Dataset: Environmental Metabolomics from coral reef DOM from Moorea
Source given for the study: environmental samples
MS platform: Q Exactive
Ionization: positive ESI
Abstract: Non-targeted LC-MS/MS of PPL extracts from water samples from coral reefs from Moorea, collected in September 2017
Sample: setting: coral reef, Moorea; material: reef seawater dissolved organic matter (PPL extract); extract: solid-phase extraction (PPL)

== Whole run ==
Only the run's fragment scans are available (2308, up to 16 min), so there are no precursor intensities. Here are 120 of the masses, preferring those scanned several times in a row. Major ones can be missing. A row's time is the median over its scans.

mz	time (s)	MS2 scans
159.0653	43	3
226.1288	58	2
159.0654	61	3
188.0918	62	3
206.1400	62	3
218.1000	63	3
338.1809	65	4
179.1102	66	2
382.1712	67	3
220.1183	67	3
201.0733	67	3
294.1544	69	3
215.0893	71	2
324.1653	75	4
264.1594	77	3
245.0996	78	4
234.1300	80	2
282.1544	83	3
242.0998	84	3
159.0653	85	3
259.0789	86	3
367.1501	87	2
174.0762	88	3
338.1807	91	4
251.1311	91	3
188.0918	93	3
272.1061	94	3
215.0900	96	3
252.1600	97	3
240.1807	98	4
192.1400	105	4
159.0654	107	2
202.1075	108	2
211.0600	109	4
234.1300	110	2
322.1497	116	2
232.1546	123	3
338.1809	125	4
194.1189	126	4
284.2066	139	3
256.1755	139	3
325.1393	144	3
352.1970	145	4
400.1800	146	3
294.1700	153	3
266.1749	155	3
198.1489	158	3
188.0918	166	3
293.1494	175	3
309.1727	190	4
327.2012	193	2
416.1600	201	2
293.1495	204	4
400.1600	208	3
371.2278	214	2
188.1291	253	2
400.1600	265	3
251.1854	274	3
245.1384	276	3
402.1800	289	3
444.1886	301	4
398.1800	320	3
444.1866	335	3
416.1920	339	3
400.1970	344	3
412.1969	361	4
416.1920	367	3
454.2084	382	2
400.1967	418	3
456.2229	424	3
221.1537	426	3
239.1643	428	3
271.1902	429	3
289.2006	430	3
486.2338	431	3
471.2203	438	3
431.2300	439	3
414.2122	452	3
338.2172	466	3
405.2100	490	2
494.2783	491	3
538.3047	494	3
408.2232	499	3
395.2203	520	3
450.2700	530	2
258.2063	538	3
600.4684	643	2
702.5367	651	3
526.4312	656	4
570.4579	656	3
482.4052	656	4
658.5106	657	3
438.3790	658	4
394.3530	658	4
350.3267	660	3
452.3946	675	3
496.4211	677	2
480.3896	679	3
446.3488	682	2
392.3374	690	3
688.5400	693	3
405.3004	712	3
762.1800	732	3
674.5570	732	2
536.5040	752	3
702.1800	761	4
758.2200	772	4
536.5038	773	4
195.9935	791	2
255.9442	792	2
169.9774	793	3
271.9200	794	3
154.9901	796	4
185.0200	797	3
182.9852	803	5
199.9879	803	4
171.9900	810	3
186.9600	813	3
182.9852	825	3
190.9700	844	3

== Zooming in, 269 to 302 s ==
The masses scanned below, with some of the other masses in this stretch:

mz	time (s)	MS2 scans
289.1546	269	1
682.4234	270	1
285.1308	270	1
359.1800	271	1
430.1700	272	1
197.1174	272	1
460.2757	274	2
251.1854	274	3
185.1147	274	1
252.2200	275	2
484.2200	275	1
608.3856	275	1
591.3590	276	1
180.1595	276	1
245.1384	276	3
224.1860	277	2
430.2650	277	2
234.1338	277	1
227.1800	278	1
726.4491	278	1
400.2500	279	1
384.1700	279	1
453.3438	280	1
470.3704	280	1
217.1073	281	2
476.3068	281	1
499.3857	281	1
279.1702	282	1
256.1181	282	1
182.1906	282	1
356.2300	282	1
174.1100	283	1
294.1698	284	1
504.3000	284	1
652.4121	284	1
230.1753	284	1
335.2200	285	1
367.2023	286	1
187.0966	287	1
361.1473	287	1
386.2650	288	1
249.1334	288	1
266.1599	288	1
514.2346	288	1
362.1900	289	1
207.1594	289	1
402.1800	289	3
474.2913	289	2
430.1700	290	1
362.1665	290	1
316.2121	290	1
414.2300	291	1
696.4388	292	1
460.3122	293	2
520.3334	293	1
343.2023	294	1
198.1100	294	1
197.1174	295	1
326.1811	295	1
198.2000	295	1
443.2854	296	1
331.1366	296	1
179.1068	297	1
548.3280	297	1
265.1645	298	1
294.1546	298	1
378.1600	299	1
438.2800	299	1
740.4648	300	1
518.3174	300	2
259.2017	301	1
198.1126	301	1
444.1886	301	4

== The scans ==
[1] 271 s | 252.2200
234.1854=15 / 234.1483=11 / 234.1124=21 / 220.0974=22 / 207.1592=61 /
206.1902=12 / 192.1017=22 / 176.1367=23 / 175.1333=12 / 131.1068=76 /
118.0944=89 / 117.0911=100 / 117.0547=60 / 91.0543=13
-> Not annotated.

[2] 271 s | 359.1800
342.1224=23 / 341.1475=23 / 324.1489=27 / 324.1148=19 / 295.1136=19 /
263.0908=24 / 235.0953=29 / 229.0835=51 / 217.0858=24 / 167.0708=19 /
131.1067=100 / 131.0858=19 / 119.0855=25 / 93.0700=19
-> By mass alone: 167.0708 C9H11O3+, 131.1067 C7H15O2+, 131.0858 C10H11+, 119.0855 C9H11+, 93.0700 C7H9+.

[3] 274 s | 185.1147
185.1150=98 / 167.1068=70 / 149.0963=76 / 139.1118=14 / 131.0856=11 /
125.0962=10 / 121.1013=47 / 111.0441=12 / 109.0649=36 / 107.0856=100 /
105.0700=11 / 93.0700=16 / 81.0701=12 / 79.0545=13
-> Ion formula C8H18NaO3+; adduct and structure open. This ion alone may not settle the call.

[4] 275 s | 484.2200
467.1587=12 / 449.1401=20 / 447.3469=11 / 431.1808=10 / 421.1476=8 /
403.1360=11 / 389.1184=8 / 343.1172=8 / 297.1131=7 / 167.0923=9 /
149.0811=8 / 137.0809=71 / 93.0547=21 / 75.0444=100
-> By mass alone: 149.0811 C6H13O4+, 137.0809 C5H13O4+, 93.0547 C3H9O3+, 75.0444 C3H7O2+.

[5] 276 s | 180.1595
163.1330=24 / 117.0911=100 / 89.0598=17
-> Tentatively Diethylene glycol diethyl ether, CCOCCOCCOCC (C8H18O3, [M+NH4]+).
Ranked candidates for C8H18O3 [M+NH4]+:
  Diethylene glycol diethyl ether, CCOCCOCCOCC: 54%
  2,2-diethoxy-1-methoxypropane, CCOC(C)(COC)OCC: 11%
  1,1,2-triethoxyethane, CCOCC(OCC)OCC: 3%
  1,1-diethoxy-2-methoxypropane, CCOC(OCC)C(C)OC: 3%
  other: 29%
Peaks:
  89.0598 C4H9O2+
  117.0911 C6H13O2+
  163.1330 C8H19O3+

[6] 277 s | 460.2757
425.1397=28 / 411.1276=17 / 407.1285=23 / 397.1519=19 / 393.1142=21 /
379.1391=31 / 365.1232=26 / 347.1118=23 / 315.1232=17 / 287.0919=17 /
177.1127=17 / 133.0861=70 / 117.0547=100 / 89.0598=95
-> C19H42NO11+; most likely C19H38O11 as [M+NH4]+. No structure assigned. Much of the strong signal is not assigned to this ion.

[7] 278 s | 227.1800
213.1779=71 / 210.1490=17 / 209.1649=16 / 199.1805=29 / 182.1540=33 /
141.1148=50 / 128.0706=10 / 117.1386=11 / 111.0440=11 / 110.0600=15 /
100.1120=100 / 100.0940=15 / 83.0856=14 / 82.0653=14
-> By mass alone: 83.0856 C6H11+.

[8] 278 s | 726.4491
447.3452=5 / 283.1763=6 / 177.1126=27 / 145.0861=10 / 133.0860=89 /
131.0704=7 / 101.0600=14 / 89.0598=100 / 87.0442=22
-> C31H68NO17+; most likely C31H64O17 as [M+NH4]+. No structure assigned. Class: Glycerolipids.
Ranked candidates for C31H64O17 [M+NH4]+:
  OCCOCCOCCOCCOCCOCCOCCOCC(O)COCCOCCOCCOCCOCCOCCOCCO (in silico): 7%
  OCCOCCOCCOCCOCCOCCOCCOCCOCC(O)COCCOCCOCCOCCOCCOCCO (in silico): 3%
  other: 90%
Peaks:
  87.0442 C4H7O2+
  89.0598 C4H9O2+
  101.0600 C5H9O2+
  131.0704 C6H11O3+
  133.0860 C6H13O3+
  145.0861 C7H13O3+
  177.1126 C8H17O4+
  283.1763 C12H27O7+

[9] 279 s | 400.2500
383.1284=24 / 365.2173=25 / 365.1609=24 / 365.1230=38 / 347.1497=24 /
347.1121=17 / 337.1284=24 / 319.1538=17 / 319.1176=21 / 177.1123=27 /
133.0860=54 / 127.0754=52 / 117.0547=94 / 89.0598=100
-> By mass alone: 133.0860 C6H13O3+, 127.0754 C7H11O2+, 117.0547 C5H9O3+, 89.0598 C4H9O2+. Commonly read as 133.0860 (polyethylene glycol unit), 89.0598 (polyethylene glycol unit), though other structures fit.

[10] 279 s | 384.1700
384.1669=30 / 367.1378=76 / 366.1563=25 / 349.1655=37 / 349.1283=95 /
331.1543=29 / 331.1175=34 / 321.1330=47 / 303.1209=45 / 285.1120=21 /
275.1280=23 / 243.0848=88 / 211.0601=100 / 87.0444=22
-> By mass alone: 87.0444 C4H7O2+.

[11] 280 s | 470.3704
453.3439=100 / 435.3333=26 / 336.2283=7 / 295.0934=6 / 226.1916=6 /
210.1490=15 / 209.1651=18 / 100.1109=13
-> Tentatively O=C1CCCCC(=O)NCCCCCCNC(=O)CCCCC(=O)NCCCCCCN1 (C24H44N4O4, [M+NH4]+).
Ranked candidates for C24H44N4O4 [M+NH4]+:
  O=C1CCCCC(=O)NCCCCCCNC(=O)CCCCC(=O)NCCCCCCN1: 68%
  other: 32%
Peaks:
  209.1651 C12H21N2O+
  210.1490 C12H20NO2+
  226.1916 C12H24N3O+
  435.3333 C24H43N4O3+
  453.3439 C24H45N4O4+

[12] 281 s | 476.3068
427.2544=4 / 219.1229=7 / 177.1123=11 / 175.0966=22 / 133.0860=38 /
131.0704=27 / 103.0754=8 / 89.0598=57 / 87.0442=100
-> Likely decaethylene glycol, OCCOCCOCCOCCOCCOCCOCCOCCOCCOCCO (C20H42O11, [M+NH4]+). Class: Organooxygen compounds.
Ranked candidates for C20H42O11 [M+NH4]+:
  decaethylene glycol, OCCOCCOCCOCCOCCOCCOCCOCCOCCOCCO: 71%
  COC(COCCOCCOCCOCCOCCOCCOCCOCCO)OC: 3%
  other: 26%
Peaks:
  87.0442 C4H7O2+
  89.0598 C4H9O2+
  103.0754 C5H11O2+
  131.0704 C6H11O3+
  133.0860 C6H13O3+
  175.0966 C8H15O4+
  177.1123 C8H17O4+
  219.1229 C10H19O5+
  427.2544 C19H39O10+

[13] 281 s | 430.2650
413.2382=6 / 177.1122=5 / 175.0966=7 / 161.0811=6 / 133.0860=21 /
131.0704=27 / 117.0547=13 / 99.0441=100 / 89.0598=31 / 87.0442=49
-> [M+NH4]+ of C18H36O10; a weak lead is COC(=O)CCOCCOCCOCCOCCOCCOCCOCCO or something close to it.
Ranked candidates for C18H36O10 [M+NH4]+:
  COC(=O)CCOCCOCCOCCOCCOCCOCCOCCO: 27%
  other: 73%
Peaks:
  87.0442 C4H7O2+
  89.0598 C4H9O2+
  99.0441 C5H7O2+
  117.0547 C5H9O3+
  131.0704 C6H11O3+
  133.0860 C6H13O3+
  161.0811 C7H13O4+
  175.0966 C8H15O4+
  177.1122 C8H17O4+
  413.2382 C18H37O10+

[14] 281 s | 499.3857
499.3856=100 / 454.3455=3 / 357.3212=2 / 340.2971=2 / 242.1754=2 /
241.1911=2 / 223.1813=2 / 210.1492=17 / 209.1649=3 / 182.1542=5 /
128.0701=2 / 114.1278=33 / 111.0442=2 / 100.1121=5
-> Formula candidates: C26H51N4O5+ 0.77. The first would be C26H50N4O5 as [M+H]+. If C26H51N4O5+: fragment formulas: 357.3212 C19H41N4O2+, 242.1754 C13H24NO3+, 241.1911 C13H25N2O2+, 223.1813 C13H23N2O+, 210.1492 C12H20NO2+, 209.1649 C12H21N2O+, 182.1542 C11H20NO+, 128.0701 C6H10NO2+, 114.1278 C7H16N+, 111.0442 C6H7O2+, 100.1121 C6H14N+.

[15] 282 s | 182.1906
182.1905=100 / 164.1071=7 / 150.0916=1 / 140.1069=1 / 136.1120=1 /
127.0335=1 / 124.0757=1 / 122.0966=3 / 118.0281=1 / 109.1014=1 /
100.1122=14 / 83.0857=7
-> Ion formula C12H24N+; adduct and structure open.
Peaks:
  83.0857 C6H11+
  100.1122 C6H14N+
  109.1014 C8H13+
  182.1905 precursor

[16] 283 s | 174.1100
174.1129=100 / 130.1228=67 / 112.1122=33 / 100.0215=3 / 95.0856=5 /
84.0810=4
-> C8H16NO3+; most likely C8H15NO3 as [M+H]+. No structure assigned.
Peaks:
  84.0810 C5H10N+
  95.0856 C7H11+
  112.1122 C7H14N+
  130.1228 C7H16NO+
  174.1129 precursor

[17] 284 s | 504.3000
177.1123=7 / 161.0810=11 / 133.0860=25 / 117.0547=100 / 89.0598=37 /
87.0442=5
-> Likely COC(=O)COCCOCCOCCOCCOCCOCCOCCOCCOCCO (C21H42O12, [M+NH4]+). Class: Carboxylic acids and derivatives.
Ranked candidates for C21H42O12 [M+NH4]+:
  COC(=O)COCCOCCOCCOCCOCCOCCOCCOCCOCCO: 79%
  other: 21%
Peaks:
  87.0442 C4H7O2+
  89.0598 C4H9O2+
  117.0547 C5H9O3+
  133.0860 C6H13O3+
  161.0810 C7H13O4+
  177.1123 C8H17O4+

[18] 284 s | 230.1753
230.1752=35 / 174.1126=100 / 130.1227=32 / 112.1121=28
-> Likely Icaridin, CCC(C)OC(=O)N1CCCCC1CCO (C12H23NO3, [M+H]+). Class: Piperidines.
Ranked candidates for C12H23NO3 [M+H]+:
  Icaridin, CCC(C)OC(=O)N1CCCCC1CCO: 81%
  other: 19%
Peaks:
  112.1121 C7H14N+
  130.1227 C7H16NO+
  174.1126 C8H16NO3+
  230.1752 precursor

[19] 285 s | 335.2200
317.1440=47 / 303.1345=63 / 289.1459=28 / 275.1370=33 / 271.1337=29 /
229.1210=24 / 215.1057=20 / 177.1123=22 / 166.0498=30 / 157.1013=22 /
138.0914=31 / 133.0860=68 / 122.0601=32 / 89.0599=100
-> Ion formula probably C20H31O4+. A better scan would help confirm this.

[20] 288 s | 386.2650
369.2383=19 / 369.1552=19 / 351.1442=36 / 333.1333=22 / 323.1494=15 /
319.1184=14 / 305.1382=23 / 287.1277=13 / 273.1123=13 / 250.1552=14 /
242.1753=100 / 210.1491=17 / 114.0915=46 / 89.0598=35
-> Ion formula C19H36N3O5+; adduct and structure open.
Peaks:
  114.0915 C6H12NO+
  210.1491 C12H20NO2+
  242.1753 C13H24NO3+
  369.2383 C19H33N2O5+

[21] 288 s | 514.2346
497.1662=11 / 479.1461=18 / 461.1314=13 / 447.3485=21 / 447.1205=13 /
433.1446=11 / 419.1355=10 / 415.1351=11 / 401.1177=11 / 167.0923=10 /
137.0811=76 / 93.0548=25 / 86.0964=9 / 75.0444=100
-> Ion formula probably C17H40NO16+.
Peaks:
  75.0444 C3H7O2+
  93.0548 C3H9O3+
  137.0811 C5H13O4+
  167.0923 C6H15O5+

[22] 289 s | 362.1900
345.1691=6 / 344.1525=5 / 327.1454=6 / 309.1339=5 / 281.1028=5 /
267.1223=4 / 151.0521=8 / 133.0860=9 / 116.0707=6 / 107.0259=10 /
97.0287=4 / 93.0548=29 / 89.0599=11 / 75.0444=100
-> By mass alone: 133.0860 C6H13O3+, 116.0707 C5H10NO2+, 93.0548 C3H9O3+, 89.0599 C4H9O2+, 75.0444 C3H7O2+.

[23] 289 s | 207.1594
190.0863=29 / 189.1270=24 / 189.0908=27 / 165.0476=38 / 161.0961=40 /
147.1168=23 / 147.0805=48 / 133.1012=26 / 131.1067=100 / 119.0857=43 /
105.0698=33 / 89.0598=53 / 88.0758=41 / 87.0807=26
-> C10H23O4+; most likely C10H22O4 as [M+H]+. No structure assigned.

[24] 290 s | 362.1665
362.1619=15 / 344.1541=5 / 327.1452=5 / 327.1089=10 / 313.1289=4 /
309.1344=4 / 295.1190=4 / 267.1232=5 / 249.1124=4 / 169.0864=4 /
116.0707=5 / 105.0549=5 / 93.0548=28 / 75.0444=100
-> C12H28NO11+; most likely C12H24O11 as [M+NH4]+. No structure assigned.
Peaks:
  75.0444 C3H7O2+
  93.0548 C3H9O3+
  105.0549 C4H9O3+
  169.0864 C9H13O3+
  344.1541 C12H26NO10+
  362.1619 precursor

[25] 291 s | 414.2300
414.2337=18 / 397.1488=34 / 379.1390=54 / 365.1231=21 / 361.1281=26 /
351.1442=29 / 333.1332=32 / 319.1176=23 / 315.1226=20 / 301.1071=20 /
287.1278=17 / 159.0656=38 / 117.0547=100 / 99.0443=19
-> By mass alone: 117.0547 C5H9O3+, 99.0443 C5H7O2+.

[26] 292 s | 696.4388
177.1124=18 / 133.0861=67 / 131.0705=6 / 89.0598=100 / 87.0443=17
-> Likely HO-PEG15-OH, OCCOCCOCCOCCOCCOCCOCCOCCOCCOCCOCCOCCOCCOCCOCCO (C30H62O16, [M+NH4]+).
Ranked candidates for C30H62O16 [M+NH4]+:
  HO-PEG15-OH, OCCOCCOCCOCCOCCOCCOCCOCCOCCOCCOCCOCCOCCOCCOCCO: 89%
  other: 11%
Peaks:
  87.0443 C4H7O2+
  89.0598 C4H9O2+
  131.0705 C6H11O3+
  133.0861 C6H13O3+
  177.1124 C8H17O4+

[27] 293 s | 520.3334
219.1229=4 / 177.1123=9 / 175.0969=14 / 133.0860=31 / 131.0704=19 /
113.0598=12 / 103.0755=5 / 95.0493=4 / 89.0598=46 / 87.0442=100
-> Likely undecaethylene glycol, OCCOCCOCCOCCOCCOCCOCCOCCOCCOCCOCCO (C22H46O12, [M+NH4]+). Class: Organooxygen compounds.
Ranked candidates for C22H46O12 [M+NH4]+:
  undecaethylene glycol, OCCOCCOCCOCCOCCOCCOCCOCCOCCOCCOCCO: 71%
  other: 29%
Peaks:
  87.0442 C4H7O2+
  89.0598 C4H9O2+
  95.0493 C6H7O+
  103.0755 C5H11O2+
  113.0598 C6H9O2+
  131.0704 C6H11O3+
  133.0860 C6H13O3+
  175.0969 C8H15O4+
  177.1123 C8H17O4+
  219.1229 C10H19O5+

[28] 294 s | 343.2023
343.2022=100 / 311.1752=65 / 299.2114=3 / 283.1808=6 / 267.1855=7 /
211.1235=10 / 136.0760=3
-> Reads as calcium adduct ion (CaC14H31N4O3+).

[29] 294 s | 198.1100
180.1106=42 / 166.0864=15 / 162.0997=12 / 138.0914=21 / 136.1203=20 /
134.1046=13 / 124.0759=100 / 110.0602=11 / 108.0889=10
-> By mass alone: 124.0759 C7H10NO+.

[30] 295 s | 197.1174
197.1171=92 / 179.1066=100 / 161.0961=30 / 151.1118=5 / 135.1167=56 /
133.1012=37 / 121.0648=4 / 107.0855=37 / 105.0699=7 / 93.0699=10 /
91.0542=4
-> Level 2: Loliolide | C11H16O3 | [M+H]+ | CC1(C)CC(O)CC2(C)OC(=O)C=C12.
Peaks:
  91.0542 C7H7+
  93.0699 C7H9+
  105.0699 C8H9+
  107.0855 C8H11+
  121.0648 C8H9O+
  133.1012 C10H13+
  135.1167 C10H15+
  151.1118 C10H15O+
  161.0961 C11H13O+
  179.1066 C11H15O2+
  197.1171 precursor

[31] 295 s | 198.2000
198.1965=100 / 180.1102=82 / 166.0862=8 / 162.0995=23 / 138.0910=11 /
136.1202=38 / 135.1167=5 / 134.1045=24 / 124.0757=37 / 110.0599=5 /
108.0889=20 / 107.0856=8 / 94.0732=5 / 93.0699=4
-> Unassigned.

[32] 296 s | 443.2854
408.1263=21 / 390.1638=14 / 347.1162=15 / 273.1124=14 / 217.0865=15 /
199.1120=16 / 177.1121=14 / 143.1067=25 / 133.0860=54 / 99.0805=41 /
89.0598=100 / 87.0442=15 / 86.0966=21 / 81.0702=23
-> By mass alone: 143.1067 C8H15O2+, 133.0860 C6H13O3+, 99.0805 C6H11O+, 89.0598 C4H9O2+, 87.0442 C4H7O2+, 86.0966 C5H12N+, 81.0702 C6H9+. Commonly read as 133.0860 (polyethylene glycol unit), 89.0598 (polyethylene glycol unit), 86.0966 (leucine or isoleucine immonium), though other structures fit.

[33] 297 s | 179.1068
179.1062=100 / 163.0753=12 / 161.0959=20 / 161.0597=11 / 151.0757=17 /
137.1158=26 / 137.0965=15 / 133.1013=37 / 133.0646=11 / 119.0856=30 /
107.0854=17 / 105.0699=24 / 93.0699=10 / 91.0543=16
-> Comes out with scan 30, and together they fit one molecule, C11H16O3, as [M+H]+ there and [M+H-H2O]+ here. That would make the ion C11H15O2+.
Ranked candidates:
  Loliolide, CC1(C)CC(O)CC2(C)OC(=O)C=C12 as [M+H-H2O]+: 19%
  4a,7-dimethyl-6,8a-dihydro-5H-chromen-2-one, CC1=CC2OC(=O)C=CC2(C)CC1 as [M+H]+: 4%
  other: 77%
Peaks:
  91.0543 C7H7+
  93.0699 C7H9+
  105.0699 C8H9+
  107.0854 C8H11+
  119.0856 C9H11+
  133.0646 C9H9O+
  133.1013 C10H13+
  137.0965 C9H13O+
  151.0757 C9H11O2+
  161.0959 C11H13O+
  163.0753 C10H11O2+
  179.1062 precursor

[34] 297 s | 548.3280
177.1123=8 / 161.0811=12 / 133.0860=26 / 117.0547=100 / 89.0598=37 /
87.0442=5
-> Likely COC(=O)COCCOCCOCCOCCOCCOCCOCCOCCOCCOCCO (C23H46O13, [M+NH4]+). Class: Carboxylic acids and derivatives.
Ranked candidates for C23H46O13 [M+NH4]+:
  COC(=O)COCCOCCOCCOCCOCCOCCOCCOCCOCCOCCO: 73%
  O=C(O)CCOCCOCCOCCOCCOCCOCCOCCOCCOCCOCCO: 4%
  other: 23%
Peaks:
  87.0442 C4H7O2+
  89.0598 C4H9O2+
  117.0547 C5H9O3+
  133.0860 C6H13O3+
  161.0811 C7H13O4+
  177.1123 C8H17O4+

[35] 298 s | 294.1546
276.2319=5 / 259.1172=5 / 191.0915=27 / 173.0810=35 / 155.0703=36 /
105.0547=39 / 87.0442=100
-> Tentatively 3R-[3R-(3R-Hydroxybutyryloxy)-butyryloxy)buteric acid, CC(O)CC(=O)OC(C)CC(=O)OC(C)CC(=O)O (C12H20O7, [M+NH4]+). Class: Carboxylic acids and derivatives.
Ranked candidates for C12H20O7 [M+NH4]+:
  3R-[3R-(3R-Hydroxybutyryloxy)-butyryloxy)buteric acid, CC(O)CC(=O)OC(C)CC(=O)OC(C)CC(=O)O: 70%
  other: 30%
Peaks:
  87.0442 C4H7O2+
  105.0547 C4H9O3+
  155.0703 C8H11O3+
  173.0810 C8H13O4+
  191.0915 C8H15O5+
  259.1172 C12H19O6+

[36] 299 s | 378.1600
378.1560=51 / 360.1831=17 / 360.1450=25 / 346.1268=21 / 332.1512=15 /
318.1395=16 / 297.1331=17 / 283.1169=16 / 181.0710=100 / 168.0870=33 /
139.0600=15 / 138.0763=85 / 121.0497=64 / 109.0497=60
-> Losses from the precursor: C2H4O2 to 318.1395. By mass alone: 121.0497 C4H9O4+, 109.0497 C3H9O4+.

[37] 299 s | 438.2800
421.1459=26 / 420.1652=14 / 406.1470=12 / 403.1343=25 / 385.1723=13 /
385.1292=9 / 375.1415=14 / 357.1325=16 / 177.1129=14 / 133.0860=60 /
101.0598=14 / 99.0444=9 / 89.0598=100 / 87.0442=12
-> By mass alone: 133.0860 C6H13O3+, 101.0598 C5H9O2+, 99.0444 C5H7O2+, 89.0598 C4H9O2+, 87.0442 C4H7O2+. Commonly read as 133.0860 (polyethylene glycol unit), 89.0598 (polyethylene glycol unit), though other structures fit.

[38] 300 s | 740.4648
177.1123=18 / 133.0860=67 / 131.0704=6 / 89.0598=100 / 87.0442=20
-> Likely HO-PEG16-OH, OCCOCCOCCOCCOCCOCCOCCOCCOCCOCCOCCOCCOCCOCCOCCOCCO (C32H66O17, [M+NH4]+).
Ranked candidates for C32H66O17 [M+NH4]+:
  HO-PEG16-OH, OCCOCCOCCOCCOCCOCCOCCOCCOCCOCCOCCOCCOCCOCCOCCOCCO: 84%
  other: 16%
Peaks:
  87.0442 C4H7O2+
  89.0598 C4H9O2+
  131.0704 C6H11O3+
  133.0860 C6H13O3+
  177.1123 C8H17O4+

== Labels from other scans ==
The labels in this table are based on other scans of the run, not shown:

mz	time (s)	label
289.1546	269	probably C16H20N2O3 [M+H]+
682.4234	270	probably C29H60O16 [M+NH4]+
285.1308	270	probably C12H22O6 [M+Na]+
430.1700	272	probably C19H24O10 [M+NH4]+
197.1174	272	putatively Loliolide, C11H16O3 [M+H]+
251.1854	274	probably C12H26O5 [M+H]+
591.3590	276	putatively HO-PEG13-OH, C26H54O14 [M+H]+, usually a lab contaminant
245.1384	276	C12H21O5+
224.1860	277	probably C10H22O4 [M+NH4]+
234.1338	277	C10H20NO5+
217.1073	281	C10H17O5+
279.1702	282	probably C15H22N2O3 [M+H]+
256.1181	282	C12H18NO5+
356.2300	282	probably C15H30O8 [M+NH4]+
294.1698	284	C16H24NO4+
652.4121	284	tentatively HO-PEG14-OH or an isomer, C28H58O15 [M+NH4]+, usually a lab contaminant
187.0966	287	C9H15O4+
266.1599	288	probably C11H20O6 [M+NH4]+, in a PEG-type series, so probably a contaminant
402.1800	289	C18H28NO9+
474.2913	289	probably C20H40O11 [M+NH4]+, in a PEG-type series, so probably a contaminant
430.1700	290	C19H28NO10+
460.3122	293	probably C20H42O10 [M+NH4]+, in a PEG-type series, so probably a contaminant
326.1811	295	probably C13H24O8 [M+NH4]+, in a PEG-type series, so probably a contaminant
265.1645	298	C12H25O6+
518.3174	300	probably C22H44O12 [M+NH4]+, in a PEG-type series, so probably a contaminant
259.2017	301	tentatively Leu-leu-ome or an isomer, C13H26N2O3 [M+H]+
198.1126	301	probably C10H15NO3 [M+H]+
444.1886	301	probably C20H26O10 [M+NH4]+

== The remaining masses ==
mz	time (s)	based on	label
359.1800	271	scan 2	unlabelled
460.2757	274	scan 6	probably C19H38O11 [M+NH4]+ (the spectrum may be mixed), in a PEG-type series, so probably a contaminant
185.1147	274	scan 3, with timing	probably [M+Na]+ of the molecule that gives 180.1595 (tentatively Diethylene glycol diethyl ether), usually a lab contaminant
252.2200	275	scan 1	unlabelled
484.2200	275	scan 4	unlabelled
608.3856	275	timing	probably [M+NH4]+ of the molecule that gives 591.3590 (putatively HO-PEG13-OH), usually a lab contaminant
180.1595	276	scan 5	tentatively Diethylene glycol diethyl ether, C8H18O3 [M+NH4]+, usually a lab contaminant
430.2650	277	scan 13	tentatively COC(=O)CCOCCOCCOCCOCCOCCOCCOCCO or an isomer, C18H36O10 [M+NH4]+, usually a lab contaminant
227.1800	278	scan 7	unlabelled
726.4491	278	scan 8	probably C31H64O17 [M+NH4]+
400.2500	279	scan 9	unlabelled
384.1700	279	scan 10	unlabelled
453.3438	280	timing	probably [M+H]+ of the molecule that gives 470.3704 (tentatively O=C1CCCCC(=O)NCCCCCCNC(=O)CCCCC(=O)NCCCCCCN1), usually a lab contaminant
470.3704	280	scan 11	tentatively O=C1CCCCC(=O)NCCCCCCNC(=O)CCCCC(=O)NCCCCCCN1, C24H44N4O4 [M+NH4]+, usually a lab contaminant
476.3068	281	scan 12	likely decaethylene glycol, C20H42O11 [M+NH4]+, usually a lab contaminant
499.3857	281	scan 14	unlabelled
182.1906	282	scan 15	C12H24N+
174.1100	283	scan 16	probably C8H15NO3 [M+H]+
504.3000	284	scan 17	likely COC(=O)COCCOCCOCCOCCOCCOCCOCCOCCOCCO, C21H42O12 [M+NH4]+, usually a lab contaminant
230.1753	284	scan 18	likely Icaridin, C12H23NO3 [M+H]+
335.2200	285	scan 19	tentatively C20H31O4+
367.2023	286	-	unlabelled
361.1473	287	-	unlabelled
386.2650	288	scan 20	C19H36N3O5+
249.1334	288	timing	probably [M+H]+ of the molecule that gives 266.1599 (C11H20O6), in a PEG-type series, so probably a contaminant
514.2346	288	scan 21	tentatively C17H40NO16+
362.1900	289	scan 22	unlabelled
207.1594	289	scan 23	probably C10H22O4 [M+H]+
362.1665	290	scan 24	probably C12H24O11 [M+NH4]+
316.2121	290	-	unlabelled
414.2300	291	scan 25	unlabelled
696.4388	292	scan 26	likely HO-PEG15-OH, C30H62O16 [M+NH4]+, usually a lab contaminant
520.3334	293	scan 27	likely undecaethylene glycol, C22H46O12 [M+NH4]+, usually a lab contaminant
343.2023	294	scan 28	probably a calcium adduct ion
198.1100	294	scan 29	unlabelled
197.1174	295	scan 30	putatively Loliolide, C11H16O3 [M+H]+
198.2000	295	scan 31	unlabelled
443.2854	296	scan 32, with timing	probably [M+H]+ of the molecule that gives 460.3122 (C20H42O10), in a PEG-type series, so probably a contaminant
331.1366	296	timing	probably [M+Na]+ of the molecule that gives 326.1811 (C13H24O8), in a PEG-type series, so probably a contaminant
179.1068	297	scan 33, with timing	probably [M+H-H2O]+ of the molecule that gives 197.1174 (putatively Loliolide)
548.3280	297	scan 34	likely COC(=O)COCCOCCOCCOCCOCCOCCOCCOCCOCCOCCO, C23H46O13 [M+NH4]+, usually a lab contaminant
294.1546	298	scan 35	tentatively 3R-[3R-(3R-Hydroxybutyryloxy)-butyryloxy)buteric acid, C12H20O7 [M+NH4]+
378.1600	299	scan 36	unlabelled
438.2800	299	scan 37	unlabelled
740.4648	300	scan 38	likely HO-PEG16-OH, C32H66O17 [M+NH4]+, usually a lab contaminant

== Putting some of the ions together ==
- At 276 s, 2 masses probably come from one molecule, putatively HO-PEG13-OH (C26H54O14), usually a lab contaminant: 591.3590 [M+H]+ and 608.3856 [M+NH4]+.
- At 276 s, 2 masses probably come from one molecule, tentatively Diethylene glycol diethyl ether (C8H18O3), usually a lab contaminant: 180.1595 [M+NH4]+ and 185.1147 [M+Na]+.
- At 280 s, 2 masses probably come from one molecule, tentatively O=C1CCCCC(=O)NCCCCCCNC(=O)CCCCC(=O)NCCCCCCN1 (C24H44N4O4), usually a lab contaminant: 470.3704 [M+NH4]+ and 453.3438 [M+H]+.
- At 288 s, 2 masses probably come from one molecule, C11H20O6, in a PEG-type series, so probably a contaminant: 266.1599 [M+NH4]+ and 249.1334 [M+H]+.
- At 293 s, 2 masses probably come from one molecule, C20H42O10, in a PEG-type series, so probably a contaminant: 460.3122 [M+NH4]+ and 443.2854 [M+H]+.
- At 295 s, 2 masses probably come from one molecule, putatively Loliolide (C11H16O3): 197.1174 [M+H]+ and 179.1068 [M+H-H2O]+.
- At 295 s, 2 masses probably come from one molecule, C13H24O8, in a PEG-type series, so probably a contaminant: 326.1811 [M+NH4]+ and 331.1366 [M+Na]+.